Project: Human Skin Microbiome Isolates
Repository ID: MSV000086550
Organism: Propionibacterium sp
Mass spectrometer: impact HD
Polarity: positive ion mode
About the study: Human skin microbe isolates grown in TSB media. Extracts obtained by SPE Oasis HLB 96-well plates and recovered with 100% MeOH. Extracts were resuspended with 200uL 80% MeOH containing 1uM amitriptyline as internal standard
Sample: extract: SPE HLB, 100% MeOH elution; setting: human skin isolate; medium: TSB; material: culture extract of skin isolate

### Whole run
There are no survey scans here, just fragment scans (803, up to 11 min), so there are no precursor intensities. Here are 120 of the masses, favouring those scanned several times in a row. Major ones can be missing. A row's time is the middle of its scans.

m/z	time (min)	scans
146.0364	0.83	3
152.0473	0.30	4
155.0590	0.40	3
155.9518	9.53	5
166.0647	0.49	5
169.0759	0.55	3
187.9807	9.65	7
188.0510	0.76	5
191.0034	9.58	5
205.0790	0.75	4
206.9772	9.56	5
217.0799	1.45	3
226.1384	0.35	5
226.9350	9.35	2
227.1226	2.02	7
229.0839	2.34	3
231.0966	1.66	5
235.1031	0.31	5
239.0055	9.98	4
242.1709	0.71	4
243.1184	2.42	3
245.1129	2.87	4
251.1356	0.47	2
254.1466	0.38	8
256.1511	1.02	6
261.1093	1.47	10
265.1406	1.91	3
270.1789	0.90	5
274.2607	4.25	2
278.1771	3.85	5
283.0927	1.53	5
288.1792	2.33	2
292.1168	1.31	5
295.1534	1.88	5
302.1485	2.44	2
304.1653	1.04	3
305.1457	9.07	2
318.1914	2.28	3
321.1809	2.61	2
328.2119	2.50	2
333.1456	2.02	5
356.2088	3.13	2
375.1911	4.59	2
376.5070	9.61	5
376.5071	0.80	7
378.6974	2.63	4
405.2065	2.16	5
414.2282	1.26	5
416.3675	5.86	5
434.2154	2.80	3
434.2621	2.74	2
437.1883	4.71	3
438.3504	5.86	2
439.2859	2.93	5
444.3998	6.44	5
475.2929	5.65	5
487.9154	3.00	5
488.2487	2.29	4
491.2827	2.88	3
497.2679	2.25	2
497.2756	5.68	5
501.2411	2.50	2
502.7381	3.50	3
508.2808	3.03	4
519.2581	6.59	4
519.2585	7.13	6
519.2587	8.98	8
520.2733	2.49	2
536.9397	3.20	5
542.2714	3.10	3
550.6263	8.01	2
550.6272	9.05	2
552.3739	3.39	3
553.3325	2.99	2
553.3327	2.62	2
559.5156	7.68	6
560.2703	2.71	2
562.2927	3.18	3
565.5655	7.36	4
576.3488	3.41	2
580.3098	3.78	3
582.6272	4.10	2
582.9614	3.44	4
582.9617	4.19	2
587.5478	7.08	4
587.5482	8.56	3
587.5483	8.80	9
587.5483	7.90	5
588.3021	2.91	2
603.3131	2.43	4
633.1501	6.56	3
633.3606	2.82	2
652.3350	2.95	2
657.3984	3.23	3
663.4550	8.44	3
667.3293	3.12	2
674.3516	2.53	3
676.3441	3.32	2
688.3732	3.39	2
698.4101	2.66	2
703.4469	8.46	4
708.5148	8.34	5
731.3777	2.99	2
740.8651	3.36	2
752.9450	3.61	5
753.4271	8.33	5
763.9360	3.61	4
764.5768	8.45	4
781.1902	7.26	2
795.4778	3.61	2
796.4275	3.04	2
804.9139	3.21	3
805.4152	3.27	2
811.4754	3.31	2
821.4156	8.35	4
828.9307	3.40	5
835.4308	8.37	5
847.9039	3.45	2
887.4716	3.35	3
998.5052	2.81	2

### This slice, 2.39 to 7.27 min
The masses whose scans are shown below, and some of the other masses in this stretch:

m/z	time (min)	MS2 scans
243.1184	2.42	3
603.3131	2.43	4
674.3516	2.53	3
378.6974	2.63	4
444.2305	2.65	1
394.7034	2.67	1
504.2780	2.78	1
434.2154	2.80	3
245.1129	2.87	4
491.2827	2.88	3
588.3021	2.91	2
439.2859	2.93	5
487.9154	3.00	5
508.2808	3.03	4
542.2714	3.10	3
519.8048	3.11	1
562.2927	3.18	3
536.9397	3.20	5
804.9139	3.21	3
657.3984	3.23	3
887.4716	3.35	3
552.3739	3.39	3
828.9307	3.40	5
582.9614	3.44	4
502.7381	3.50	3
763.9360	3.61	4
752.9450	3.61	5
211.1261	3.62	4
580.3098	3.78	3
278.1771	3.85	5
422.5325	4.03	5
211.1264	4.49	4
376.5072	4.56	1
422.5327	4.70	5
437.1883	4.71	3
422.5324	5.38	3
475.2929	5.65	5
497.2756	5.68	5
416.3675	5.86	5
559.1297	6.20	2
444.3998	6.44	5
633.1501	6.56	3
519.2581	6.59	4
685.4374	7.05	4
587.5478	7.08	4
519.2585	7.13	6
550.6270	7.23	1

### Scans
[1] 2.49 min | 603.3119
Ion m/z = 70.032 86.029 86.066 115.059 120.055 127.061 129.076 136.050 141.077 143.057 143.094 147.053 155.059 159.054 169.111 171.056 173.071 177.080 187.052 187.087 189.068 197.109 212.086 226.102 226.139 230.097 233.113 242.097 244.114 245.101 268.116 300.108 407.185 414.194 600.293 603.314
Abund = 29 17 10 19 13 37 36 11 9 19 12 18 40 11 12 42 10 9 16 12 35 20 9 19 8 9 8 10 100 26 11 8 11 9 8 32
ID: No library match. Formula: undetermined. Fragments with one fitting formula: 141.077 C5H9N4O+.

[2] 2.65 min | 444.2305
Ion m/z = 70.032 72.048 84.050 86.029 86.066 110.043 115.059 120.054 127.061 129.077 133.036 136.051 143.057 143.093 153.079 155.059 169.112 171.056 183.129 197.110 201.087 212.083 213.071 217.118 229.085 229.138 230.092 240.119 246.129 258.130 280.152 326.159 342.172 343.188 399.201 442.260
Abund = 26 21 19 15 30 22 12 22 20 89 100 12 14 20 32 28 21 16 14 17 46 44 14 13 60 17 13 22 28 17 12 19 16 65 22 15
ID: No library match. Formula: undetermined. Fragments with one fitting formula: 143.093 C5H11N4O+.

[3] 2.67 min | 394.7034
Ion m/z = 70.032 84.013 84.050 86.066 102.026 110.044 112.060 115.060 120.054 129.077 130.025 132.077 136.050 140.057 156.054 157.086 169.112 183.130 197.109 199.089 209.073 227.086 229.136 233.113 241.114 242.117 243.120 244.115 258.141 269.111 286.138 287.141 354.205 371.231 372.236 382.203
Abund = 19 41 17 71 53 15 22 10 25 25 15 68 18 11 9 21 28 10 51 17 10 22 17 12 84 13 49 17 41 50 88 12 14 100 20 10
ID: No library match. Formula: undetermined. Fragments with one fitting formula: 157.086 C8H13O3+, 136.050 C6H6N3O+.

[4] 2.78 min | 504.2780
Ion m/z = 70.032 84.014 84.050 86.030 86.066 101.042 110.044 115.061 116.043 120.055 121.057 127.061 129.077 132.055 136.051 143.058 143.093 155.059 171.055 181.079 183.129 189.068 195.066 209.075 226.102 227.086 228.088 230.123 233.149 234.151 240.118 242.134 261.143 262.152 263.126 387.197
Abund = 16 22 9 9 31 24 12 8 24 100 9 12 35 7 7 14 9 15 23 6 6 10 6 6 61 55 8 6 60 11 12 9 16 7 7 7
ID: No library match. Formula: undetermined. Fragments with one fitting formula: 143.093 C5H11N4O+.

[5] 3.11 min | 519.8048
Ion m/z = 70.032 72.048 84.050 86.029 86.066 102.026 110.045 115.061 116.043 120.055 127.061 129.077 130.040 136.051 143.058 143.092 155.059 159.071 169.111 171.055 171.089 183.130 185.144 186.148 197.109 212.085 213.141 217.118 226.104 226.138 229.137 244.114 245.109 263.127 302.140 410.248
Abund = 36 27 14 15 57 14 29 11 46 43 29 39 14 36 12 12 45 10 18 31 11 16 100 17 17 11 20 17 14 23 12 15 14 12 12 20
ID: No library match. Formula: undetermined. Fragments with one fitting formula: 143.092 C5H11N4O+, 130.040 C7H4N3+.

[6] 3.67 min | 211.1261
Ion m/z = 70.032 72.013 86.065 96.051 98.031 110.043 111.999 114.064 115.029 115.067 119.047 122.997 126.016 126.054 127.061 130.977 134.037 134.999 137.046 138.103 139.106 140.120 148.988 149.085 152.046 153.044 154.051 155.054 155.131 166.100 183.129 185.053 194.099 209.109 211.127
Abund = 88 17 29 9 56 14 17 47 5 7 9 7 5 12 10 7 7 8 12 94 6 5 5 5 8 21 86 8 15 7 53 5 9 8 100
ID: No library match. Formula: undetermined.

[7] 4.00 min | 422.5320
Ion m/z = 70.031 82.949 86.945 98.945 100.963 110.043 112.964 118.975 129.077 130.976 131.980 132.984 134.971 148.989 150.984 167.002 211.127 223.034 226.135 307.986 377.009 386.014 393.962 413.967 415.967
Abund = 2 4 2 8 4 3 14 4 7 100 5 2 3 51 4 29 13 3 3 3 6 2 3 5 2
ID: Reads as inorganic or metal-containing ion.

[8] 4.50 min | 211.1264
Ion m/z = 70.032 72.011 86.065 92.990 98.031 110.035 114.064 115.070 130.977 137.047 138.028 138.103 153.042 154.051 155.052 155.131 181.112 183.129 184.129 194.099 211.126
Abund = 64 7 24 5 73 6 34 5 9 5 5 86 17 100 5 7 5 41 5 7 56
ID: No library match. Formula: undetermined.

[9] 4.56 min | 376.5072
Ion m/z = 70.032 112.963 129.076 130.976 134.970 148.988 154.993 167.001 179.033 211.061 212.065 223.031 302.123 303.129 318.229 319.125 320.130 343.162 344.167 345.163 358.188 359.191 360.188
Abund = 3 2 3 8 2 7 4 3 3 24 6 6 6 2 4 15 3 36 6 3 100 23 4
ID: Reads as inorganic or metal-containing ion. This scan alone may not settle the call.

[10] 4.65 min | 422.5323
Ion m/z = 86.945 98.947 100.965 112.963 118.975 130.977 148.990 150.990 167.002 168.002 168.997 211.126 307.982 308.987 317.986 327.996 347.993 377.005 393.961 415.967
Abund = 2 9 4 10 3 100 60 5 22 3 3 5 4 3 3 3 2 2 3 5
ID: Reads as inorganic or metal-containing ion.

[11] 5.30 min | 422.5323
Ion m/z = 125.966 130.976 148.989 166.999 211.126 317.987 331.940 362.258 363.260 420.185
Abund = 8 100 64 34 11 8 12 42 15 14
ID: Reads as inorganic or metal-containing ion. This scan alone may not settle the call.

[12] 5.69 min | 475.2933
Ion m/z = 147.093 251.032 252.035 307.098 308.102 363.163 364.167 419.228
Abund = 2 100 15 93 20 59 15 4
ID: Ion formula probably C26H35N8O+. This ion alone may not settle the call. Some main peaks are unassigned, so the spectrum may be mixed.

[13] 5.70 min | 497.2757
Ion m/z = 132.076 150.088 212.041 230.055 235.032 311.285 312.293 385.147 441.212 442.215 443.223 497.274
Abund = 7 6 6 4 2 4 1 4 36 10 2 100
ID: Ion formula probably C26H34N8NaO+. This scan alone may not settle the call.
Assigned peaks: m/z 150.088 C7H13NNaO+ | m/z 212.041 C7H5N6NaO+• | m/z 441.212 C22H26N8NaO+ (C4H8 lost) | m/z 497.274 C26H34N8NaO+ precursor

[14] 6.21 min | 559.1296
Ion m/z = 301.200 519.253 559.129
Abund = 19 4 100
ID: Ion formula probably C26H25ClN6NaO3S+. This scan alone may not settle the call.

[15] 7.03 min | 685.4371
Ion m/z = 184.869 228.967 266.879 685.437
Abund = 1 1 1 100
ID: Composition C42H63NaO4P+; not identified further. This ion alone may not settle the call.

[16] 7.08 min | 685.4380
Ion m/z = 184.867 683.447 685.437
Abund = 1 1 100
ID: Composition C42H63NaO4P+; not identified further. This ion alone may not settle the call.

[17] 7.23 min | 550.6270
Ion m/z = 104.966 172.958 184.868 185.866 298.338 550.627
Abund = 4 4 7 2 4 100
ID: Reads as inorganic or metal-containing ion.

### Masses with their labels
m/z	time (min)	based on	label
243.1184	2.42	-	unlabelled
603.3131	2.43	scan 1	unlabelled
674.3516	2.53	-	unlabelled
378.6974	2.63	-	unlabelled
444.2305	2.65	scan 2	unlabelled
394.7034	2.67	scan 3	unlabelled
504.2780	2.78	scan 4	unlabelled
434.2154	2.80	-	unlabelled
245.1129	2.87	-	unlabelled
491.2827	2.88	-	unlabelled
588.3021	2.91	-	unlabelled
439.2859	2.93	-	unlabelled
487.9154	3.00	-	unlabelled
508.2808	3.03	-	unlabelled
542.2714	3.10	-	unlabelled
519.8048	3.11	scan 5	unlabelled
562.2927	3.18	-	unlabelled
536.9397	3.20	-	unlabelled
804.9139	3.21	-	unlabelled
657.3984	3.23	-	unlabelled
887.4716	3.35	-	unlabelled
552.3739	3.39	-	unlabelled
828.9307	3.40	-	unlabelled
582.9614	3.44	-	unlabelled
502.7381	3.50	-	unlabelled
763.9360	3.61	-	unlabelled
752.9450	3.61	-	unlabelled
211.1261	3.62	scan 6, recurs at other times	unlabelled (perhaps background, or a peak's tail)
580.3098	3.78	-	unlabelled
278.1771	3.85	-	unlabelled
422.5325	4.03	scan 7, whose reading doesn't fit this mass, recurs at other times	unlabelled (perhaps background, or a peak's tail)
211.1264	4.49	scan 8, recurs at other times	unlabelled (perhaps background, or a peak's tail)
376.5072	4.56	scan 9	probably an inorganic or metal-containing ion
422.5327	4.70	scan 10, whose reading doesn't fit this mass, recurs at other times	unlabelled (perhaps background, or a peak's tail)
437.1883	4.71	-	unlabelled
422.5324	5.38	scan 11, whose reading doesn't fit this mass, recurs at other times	unlabelled (perhaps background, or a peak's tail)
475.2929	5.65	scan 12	tentatively C26H35N8O+ (the spectrum may be mixed)
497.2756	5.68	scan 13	tentatively C26H34N8NaO+
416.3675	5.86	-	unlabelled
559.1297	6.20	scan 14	tentatively C26H25ClN6NaO3S+
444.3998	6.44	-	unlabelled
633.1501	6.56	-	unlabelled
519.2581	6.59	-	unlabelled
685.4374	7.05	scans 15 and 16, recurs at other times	probably C42H63NaO4P+ (perhaps background, or a peak's tail)
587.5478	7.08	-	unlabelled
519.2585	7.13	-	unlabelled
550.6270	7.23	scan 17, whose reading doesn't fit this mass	unlabelled